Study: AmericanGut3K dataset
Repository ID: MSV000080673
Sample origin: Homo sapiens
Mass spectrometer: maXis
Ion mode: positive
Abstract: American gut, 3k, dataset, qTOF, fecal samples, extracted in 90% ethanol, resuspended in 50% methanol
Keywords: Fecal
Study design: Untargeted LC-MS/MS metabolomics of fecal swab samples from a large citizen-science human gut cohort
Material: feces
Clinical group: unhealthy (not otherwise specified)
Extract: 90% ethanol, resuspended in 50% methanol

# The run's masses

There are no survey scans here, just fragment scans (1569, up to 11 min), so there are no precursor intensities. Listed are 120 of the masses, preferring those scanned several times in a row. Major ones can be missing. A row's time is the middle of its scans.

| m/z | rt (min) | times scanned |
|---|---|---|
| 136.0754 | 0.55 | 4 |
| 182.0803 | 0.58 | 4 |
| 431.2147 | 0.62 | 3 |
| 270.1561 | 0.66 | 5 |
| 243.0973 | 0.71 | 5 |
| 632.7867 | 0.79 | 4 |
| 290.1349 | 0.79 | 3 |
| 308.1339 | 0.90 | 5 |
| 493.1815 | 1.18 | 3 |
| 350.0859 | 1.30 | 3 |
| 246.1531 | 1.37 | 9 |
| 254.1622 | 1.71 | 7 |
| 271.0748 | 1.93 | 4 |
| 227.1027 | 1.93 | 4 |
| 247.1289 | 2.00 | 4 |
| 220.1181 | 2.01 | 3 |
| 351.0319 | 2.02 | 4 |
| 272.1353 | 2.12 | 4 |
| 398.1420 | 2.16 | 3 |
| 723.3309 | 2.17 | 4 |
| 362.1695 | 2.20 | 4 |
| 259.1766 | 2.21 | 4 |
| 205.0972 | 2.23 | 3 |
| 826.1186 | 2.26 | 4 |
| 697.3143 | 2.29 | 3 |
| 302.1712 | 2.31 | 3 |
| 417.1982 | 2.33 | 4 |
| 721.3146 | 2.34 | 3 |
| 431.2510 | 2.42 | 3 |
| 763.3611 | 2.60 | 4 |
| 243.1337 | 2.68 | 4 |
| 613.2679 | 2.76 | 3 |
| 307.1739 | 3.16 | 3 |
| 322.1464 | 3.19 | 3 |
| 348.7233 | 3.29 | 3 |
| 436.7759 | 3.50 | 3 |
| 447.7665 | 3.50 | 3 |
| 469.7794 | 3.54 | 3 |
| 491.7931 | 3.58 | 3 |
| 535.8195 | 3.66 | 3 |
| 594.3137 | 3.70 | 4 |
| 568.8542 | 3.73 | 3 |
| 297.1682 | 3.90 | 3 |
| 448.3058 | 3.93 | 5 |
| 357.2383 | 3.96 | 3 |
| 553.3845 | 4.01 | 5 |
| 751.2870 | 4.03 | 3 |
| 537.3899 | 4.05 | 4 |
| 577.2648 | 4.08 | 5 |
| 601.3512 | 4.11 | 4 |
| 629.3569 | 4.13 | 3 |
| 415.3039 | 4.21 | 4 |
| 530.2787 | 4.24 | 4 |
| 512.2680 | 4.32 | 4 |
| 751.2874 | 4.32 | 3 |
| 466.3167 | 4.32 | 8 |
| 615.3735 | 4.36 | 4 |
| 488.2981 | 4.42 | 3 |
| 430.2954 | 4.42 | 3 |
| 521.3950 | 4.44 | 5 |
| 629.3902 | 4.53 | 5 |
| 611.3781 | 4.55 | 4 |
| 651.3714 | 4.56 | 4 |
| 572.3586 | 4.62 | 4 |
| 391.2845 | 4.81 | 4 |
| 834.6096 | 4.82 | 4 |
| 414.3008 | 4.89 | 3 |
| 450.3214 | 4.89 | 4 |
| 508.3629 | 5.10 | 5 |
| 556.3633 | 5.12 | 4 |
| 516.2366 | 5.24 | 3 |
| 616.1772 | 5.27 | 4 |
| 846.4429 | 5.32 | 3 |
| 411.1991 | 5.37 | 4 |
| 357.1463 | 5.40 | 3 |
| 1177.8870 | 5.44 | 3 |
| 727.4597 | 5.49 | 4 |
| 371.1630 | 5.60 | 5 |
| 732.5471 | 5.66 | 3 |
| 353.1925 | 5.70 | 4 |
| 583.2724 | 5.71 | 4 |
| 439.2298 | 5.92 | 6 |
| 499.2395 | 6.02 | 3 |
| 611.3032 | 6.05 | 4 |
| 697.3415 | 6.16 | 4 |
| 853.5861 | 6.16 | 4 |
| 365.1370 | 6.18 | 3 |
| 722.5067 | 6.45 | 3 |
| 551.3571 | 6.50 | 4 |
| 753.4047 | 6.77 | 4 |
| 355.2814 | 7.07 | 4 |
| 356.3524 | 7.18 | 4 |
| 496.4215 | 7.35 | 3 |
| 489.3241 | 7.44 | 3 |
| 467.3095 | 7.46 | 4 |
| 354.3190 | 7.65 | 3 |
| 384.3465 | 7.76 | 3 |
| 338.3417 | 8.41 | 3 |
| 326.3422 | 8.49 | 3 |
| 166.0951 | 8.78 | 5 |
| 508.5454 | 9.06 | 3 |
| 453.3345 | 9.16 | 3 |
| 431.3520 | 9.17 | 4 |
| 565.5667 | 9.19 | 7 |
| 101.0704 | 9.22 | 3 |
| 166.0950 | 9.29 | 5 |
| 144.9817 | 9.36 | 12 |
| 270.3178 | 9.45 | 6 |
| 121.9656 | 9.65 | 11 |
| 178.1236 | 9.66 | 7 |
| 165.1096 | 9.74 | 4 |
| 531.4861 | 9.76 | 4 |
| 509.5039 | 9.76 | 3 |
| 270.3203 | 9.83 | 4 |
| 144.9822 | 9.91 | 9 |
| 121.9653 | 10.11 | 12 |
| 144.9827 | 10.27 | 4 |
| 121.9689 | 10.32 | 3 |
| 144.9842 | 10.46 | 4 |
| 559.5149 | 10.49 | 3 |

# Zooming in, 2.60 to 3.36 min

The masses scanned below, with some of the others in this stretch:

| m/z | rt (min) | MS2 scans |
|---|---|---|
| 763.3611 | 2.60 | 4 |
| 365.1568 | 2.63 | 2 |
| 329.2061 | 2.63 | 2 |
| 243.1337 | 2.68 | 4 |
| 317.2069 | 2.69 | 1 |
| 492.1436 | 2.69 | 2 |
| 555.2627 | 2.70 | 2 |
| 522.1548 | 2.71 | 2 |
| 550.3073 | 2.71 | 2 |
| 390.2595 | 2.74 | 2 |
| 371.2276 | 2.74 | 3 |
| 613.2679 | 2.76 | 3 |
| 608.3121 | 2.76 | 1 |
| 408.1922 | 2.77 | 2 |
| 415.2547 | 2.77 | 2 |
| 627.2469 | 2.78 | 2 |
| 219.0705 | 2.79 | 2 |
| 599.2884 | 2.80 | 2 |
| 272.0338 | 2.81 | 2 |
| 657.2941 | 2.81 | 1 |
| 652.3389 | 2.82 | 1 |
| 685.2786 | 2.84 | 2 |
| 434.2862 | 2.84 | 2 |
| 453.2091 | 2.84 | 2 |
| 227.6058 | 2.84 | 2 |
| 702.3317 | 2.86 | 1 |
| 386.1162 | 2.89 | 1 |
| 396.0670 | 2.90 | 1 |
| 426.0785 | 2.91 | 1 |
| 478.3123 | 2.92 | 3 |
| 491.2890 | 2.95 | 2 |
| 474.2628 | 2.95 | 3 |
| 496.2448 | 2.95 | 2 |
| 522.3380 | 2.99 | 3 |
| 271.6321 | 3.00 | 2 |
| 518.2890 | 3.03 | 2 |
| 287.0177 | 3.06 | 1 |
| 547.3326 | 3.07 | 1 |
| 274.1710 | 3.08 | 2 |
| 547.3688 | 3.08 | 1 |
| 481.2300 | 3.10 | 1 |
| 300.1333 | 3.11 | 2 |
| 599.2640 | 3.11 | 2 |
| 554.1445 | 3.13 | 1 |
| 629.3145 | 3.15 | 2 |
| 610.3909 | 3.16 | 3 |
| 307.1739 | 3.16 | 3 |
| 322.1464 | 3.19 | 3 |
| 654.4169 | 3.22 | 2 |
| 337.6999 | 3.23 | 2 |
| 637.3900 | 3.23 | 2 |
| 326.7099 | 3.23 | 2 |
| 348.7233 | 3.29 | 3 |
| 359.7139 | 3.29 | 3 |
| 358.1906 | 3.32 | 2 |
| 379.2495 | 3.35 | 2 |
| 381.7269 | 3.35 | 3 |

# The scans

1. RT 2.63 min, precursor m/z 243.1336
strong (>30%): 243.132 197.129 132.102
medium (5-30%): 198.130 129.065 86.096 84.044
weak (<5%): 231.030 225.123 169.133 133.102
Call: Likely formula C11H18N2O4 ([M+H]+, ion C11H19N2O4+). (p = 0.82).
Ranked candidates for C11H18N2O4 [M+H]+:
  0.07 3-(5-butan-2-yl-3,6-dioxopiperazin-2-yl)propanoic acid, CCC(C)C1NC(=O)C(CCC(=O)O)NC1=O
  0.06 PyroglutamylIsoleucine, CCC(C)C(NC(=O)C1CCC(=O)N1)C(=O)O
  0.05 Pyroglutamylleucine, CC(C)CC(NC(=O)C1CCC(=O)N1)C(=O)O
  0.82 something else
Fragment ions:
  84.044: C4H6NO+
  86.096: C5H12N+
  129.065: C5H9N2O2+
  132.102: C6H14NO2+
  197.129: C10H17N2O2+
  225.123: C11H17N2O3+
  243.132: C11H19N2O4+ (precursor)

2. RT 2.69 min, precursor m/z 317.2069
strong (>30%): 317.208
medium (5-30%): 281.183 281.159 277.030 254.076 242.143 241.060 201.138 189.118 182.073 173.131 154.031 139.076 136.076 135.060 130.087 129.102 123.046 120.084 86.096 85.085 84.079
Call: Low-mass fragments fit 129.102 C6H13N2O+. Formula: undetermined. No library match.

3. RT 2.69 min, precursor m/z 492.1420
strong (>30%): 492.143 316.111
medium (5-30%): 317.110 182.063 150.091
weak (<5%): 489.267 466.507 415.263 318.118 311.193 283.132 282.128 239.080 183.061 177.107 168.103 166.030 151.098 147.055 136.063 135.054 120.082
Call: Ion formula probably C22H26N3O8S+. (p = 0.70).
Ranked candidates for C22H25N3O8S [M+H]+:
  0.17 COc1c(C)cnc(CSc2nc3ccc(OC4OC(C(=O)O)C(O)C(O)C4O)cc3[nH]2)c1C (in silico)
  0.83 something else
Fragment ions:
  150.091: C9H12NO+
  151.098: C9H13NO+•
  182.063: C9H12NOS+
  183.061: C4H11N2O6+
  316.111: C16H18N3O2S+
  317.110: C20H17N2S+
  492.143: C22H26N3O8S+ (precursor)

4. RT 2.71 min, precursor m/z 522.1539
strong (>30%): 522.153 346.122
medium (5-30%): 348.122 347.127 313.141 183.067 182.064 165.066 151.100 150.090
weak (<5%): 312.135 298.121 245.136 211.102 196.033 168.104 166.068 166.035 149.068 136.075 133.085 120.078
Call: Likely formula C23H27N3O9S ([M+H]+, ion C23H28N3O9S+). (p = 0.76). Class: Organooxygen compounds.
Fragment ions:
  165.066: C8H9N2O2+
  182.064: C9H12NOS+
  313.141: C17H19N3O3+•
  522.153: C23H28N3O9S+ (precursor)

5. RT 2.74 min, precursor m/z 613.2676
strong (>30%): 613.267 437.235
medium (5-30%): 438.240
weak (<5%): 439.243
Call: Likely formula C24H46O16 ([M+Na]+, ion C24H46NaO16+). This ion alone may not settle the call. (p = 0.84).
Fragment ions:
  437.235: C18H38NaO10+
  613.267: C24H46NaO16+ (precursor)

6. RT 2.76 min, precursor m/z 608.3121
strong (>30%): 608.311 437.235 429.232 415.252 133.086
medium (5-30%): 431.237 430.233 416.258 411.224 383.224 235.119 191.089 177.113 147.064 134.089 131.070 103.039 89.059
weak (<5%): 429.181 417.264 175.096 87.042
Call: Appears at about the same time as scan 5, and together they fit one molecule, C24H46O16, as [M+Na]+ there and [M+NH4]+ here. So this ion is probably C24H50NO16+.
Fragment ions:
  89.059: C4H9O2+
  103.039: C4H7O3+
  131.070: C6H11O3+
  133.086: C6H13O3+
  415.252: C18H39O10+
  429.232: C18H37O11+
  608.311: C24H50NO16+ (precursor)

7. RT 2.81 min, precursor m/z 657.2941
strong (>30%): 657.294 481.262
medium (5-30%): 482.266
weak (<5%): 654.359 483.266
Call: Likely formula C26H50O17 ([M+Na]+, ion C26H50NaO17+). (p = 0.83).
Ranked candidates for C26H50O17 [M+Na]+:
  0.15 O=C(O)C1OC(OCCOCCOCCOCCOCCOCCOCCOCCOCCOCCO)C(O)C(O)C1O (in silico)
  0.85 something else

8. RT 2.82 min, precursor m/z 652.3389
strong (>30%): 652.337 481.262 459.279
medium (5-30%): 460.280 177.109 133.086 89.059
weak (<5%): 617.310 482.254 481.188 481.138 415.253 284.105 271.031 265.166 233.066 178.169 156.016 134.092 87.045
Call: Elutes with scan 7, and together they fit one molecule, C26H50O17, as [M+Na]+ there and [M+NH4]+ here. So this ion is probably C26H54NO17+.

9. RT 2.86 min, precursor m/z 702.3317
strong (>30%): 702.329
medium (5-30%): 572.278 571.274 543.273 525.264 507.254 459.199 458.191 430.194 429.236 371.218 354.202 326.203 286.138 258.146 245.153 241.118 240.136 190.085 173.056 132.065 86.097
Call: Likely formula C29H47N7O13 ([M+H]+, ion C29H48N7O13+). (p = 0.74).
Fragment ions:
  86.097: C5H12N+
  132.065: C5H10NO3+
  190.085: C9H10N4O+•
  245.153: C16H21O2+
  258.146: C12H16N7+
  286.138: C10H18N6O4+•
  326.203: C11H28N5O6+
  702.329: C29H48N7O13+ (precursor)

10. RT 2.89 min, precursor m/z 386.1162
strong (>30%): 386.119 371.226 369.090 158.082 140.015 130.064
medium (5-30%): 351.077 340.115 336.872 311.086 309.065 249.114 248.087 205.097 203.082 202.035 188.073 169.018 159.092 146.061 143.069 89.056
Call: Neutral losses: NH3 to 369.090, H2O + NH3 to 351.077. Low-mass fragments fit 159.092 C10H11N2+, 143.069 C7H11O3+. Possible markers: 159.092 (tryptophan immonium). Formula: undetermined. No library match.

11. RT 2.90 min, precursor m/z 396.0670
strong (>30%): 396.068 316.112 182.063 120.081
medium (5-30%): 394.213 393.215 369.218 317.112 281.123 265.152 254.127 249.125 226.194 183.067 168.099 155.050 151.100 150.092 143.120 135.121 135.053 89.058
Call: Likely formula C16H17N3O5S2 ([M+H]+, ion C16H18N3O5S2+). A better scan would help confirm this. (p = 0.71).
Ranked candidates for C16H17N3O5S2 [M+H]+:
  0.16 COc1c(C)cnc(CSc2nc3ccc(OS(=O)(=O)O)cc3[nH]2)c1C (in silico)
  0.84 something else
Fragment ions:
  120.081: C8H10N+
  150.092: C9H12NO+
  155.050: C11H7O+
  182.063: C9H12NOS+
  316.112: C16H18N3O2S+
  396.068: C16H18N3O5S2+ (precursor)

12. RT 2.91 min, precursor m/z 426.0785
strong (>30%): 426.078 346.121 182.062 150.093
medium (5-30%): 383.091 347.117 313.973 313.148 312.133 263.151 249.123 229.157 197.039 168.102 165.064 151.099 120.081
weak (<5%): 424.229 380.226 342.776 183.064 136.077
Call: Likely formula C17H19N3O6S2 ([M+H]+, ion C17H20N3O6S2+). (p = 0.70).
Fragment ions:
  120.081: C8H10N+
  151.099: C9H13NO+•
  168.102: C9H14NO2+
  182.062: C9H12NOS+
  229.157: C14H19N3+•
  249.123: C13H17N2O3+
  312.133: C17H18N3O3+
  346.121: C17H20N3O3S+
  426.078: C17H20N3O6S2+ (precursor)

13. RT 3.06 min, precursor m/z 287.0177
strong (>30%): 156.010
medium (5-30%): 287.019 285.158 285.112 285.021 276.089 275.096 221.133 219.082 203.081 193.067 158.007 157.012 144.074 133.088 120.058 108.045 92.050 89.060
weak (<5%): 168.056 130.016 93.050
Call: Ion formula probably C10H10ClN4O2S+. The selected precursor is its M+2 isotope peak. (p = 0.53)

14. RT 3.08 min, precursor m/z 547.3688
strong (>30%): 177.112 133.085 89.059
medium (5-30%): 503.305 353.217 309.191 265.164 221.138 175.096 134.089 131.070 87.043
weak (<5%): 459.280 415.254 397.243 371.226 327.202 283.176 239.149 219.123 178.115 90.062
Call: Low-mass fragments fit 133.085 C6H13O3+, 131.070 C6H11O3+, 89.059 C4H9O2+, 87.043 C4H7O2+. Possible markers: 133.085 (polyethylene glycol unit), 89.059 (polyethylene glycol unit). Formula: undetermined. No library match.

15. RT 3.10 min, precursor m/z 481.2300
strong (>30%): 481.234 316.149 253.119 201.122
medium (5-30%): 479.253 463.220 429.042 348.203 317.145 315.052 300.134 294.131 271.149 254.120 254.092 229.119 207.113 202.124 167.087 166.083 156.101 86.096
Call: Neutral losses: H2O to 463.220. Low-mass fragments fit 156.101 C8H14NO2+. Formula: undetermined. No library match.

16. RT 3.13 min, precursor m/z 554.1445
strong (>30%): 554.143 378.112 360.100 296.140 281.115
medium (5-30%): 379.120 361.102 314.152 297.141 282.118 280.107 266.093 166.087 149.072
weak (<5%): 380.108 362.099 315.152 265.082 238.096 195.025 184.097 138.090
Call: Likely formula C23H27N3O11S ([M+H]+, ion C23H28N3O11S+). (p = 0.75). Class: Benzimidazoles.
Fragment ions:
  238.096: C14H12N3O+
  265.082: C12H13N2O5+
  280.107: C16H14N3O2+
  315.152: C18H23N2OS+
  360.100: C17H18N3O4S+
  378.112: C17H20N3O5S+
  379.120: C19H23O6S+
  380.108: C16H18N3O8+
  554.143: C23H28N3O11S+ (precursor)

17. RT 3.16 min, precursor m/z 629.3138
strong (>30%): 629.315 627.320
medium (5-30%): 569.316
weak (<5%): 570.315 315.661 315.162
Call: Ion formula probably C26H54KO14+. This ion alone may not settle the call.

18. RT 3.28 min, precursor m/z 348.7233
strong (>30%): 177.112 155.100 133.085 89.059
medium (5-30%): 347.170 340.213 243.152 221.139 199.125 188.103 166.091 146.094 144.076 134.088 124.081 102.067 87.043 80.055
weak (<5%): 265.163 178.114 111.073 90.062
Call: Low-mass fragments fit 144.076 C5H10N3O2+, 89.059 C4H9O2+. Possible markers: 89.059 (polyethylene glycol unit). Formula: undetermined. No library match.

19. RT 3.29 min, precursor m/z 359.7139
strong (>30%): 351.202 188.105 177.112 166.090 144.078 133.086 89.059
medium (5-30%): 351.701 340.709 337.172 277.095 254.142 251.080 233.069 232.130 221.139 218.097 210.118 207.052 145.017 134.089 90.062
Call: Low-mass fragments fit 133.086 C6H13O3+, 89.059 C4H9O2+. Possible markers: 133.086 (polyethylene glycol unit), 89.059 (polyethylene glycol unit). Formula: undetermined. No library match.

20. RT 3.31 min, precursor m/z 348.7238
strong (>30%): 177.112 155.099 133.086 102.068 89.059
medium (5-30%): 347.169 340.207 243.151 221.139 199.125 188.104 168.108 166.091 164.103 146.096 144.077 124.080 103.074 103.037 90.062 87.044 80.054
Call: Low-mass fragments fit 133.086 C6H13O3+, 87.044 C4H7O2+. Possible markers: 133.086 (polyethylene glycol unit). Formula: undetermined. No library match.

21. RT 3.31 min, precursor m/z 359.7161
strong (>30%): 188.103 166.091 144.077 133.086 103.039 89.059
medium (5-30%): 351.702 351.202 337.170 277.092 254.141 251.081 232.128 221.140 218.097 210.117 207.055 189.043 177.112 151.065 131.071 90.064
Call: Low-mass fragments fit 103.039 C4H7O3+, 89.059 C4H9O2+. Possible markers: 89.059 (polyethylene glycol unit). Formula: undetermined. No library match.

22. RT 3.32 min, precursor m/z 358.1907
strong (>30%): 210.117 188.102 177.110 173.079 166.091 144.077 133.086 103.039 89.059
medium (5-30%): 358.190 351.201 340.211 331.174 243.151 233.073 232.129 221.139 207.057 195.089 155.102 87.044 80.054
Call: Low-mass fragments fit 144.077 C5H10N3O2+, 133.086 C6H13O3+, 103.039 C4H7O3+, 89.059 C4H9O2+, 87.044 C4H7O2+. Possible markers: 133.086 (polyethylene glycol unit), 89.059 (polyethylene glycol unit). Formula: undetermined. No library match.

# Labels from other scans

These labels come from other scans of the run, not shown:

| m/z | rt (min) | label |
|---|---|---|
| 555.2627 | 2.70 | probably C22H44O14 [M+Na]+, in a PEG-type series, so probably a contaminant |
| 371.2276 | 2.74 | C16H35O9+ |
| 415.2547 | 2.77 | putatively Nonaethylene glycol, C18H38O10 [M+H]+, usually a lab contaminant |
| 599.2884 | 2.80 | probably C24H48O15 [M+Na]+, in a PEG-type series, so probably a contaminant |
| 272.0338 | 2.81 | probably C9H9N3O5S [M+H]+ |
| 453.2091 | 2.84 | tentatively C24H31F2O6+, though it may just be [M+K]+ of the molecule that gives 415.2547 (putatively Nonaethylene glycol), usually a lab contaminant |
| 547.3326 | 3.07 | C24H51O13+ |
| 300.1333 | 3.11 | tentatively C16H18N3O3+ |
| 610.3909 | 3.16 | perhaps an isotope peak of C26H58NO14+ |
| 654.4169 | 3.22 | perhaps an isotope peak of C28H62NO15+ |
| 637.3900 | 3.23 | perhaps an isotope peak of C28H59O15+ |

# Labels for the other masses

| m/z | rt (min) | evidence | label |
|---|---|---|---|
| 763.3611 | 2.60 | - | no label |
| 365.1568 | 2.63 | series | likely a PEG-type polymer or detergent, in a series with steps of C2H4O |
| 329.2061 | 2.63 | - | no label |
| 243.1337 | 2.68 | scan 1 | probably C11H18N2O4 [M+H]+ |
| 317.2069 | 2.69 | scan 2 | no label |
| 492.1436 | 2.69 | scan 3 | tentatively C22H26N3O8S+ |
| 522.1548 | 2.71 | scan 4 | probably C23H27N3O9S [M+H]+ |
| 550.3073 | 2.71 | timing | probably [M+NH4]+ of the molecule that gives 555.2627 (C22H44O14), in a PEG-type series, so probably a contaminant |
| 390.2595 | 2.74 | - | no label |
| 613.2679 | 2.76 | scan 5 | probably C24H46O16 [M+Na]+ |
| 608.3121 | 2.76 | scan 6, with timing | probably [M+NH4]+ of the molecule that gives 613.2679 (C24H46O16) |
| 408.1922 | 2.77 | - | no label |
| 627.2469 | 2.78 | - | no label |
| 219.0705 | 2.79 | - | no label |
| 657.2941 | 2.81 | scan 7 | probably C26H50O17 [M+Na]+ |
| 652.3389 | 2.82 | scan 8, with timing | probably [M+NH4]+ of the molecule that gives 657.2941 (C26H50O17) |
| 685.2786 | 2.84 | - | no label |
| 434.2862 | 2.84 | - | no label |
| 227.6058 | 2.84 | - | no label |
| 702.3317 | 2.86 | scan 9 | probably C29H47N7O13 [M+H]+ |
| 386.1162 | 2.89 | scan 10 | no label |
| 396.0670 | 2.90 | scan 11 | probably C16H17N3O5S2 [M+H]+ |
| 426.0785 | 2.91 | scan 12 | probably C17H19N3O6S2 [M+H]+ |
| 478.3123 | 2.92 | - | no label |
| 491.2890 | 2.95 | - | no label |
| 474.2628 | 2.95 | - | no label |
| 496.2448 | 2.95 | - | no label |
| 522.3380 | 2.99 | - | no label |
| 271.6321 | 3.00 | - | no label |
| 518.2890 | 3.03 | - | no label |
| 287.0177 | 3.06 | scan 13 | perhaps an isotope peak of C10H10ClN4O2S+ |
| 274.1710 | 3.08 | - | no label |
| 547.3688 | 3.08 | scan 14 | no label |
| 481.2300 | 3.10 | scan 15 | no label |
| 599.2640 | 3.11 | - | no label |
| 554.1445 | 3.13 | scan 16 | probably C23H27N3O11S [M+H]+ |
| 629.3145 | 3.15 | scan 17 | tentatively C26H54KO14+ |
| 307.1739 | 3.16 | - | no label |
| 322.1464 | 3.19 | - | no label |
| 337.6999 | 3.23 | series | likely a PEG-type polymer or detergent, in a series with steps of C2H4O |
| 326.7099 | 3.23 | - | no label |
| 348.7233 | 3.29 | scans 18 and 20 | no label |
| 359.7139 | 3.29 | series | likely a PEG-type polymer or detergent, in a series with steps of C2H4O |
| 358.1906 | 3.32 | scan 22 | no label |
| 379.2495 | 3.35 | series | likely a PEG-type polymer or detergent, in a series with steps of C2H4O |
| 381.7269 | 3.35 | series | likely a PEG-type polymer or detergent, in a series with steps of C2H4O |

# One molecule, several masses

- At 2.70 min, 2 masses probably come from one molecule, C22H44O14, in a PEG-type series, so probably a contaminant: 555.2627 [M+Na]+ and 550.3073 [M+NH4]+.
- At 2.76 min, 2 masses probably come from one molecule, C24H46O16: 613.2679 [M+Na]+ and 608.3121 [M+NH4]+.
- At 2.81 min, 2 masses probably come from one molecule, C26H50O17: 657.2941 [M+Na]+ and 652.3389 [M+NH4]+.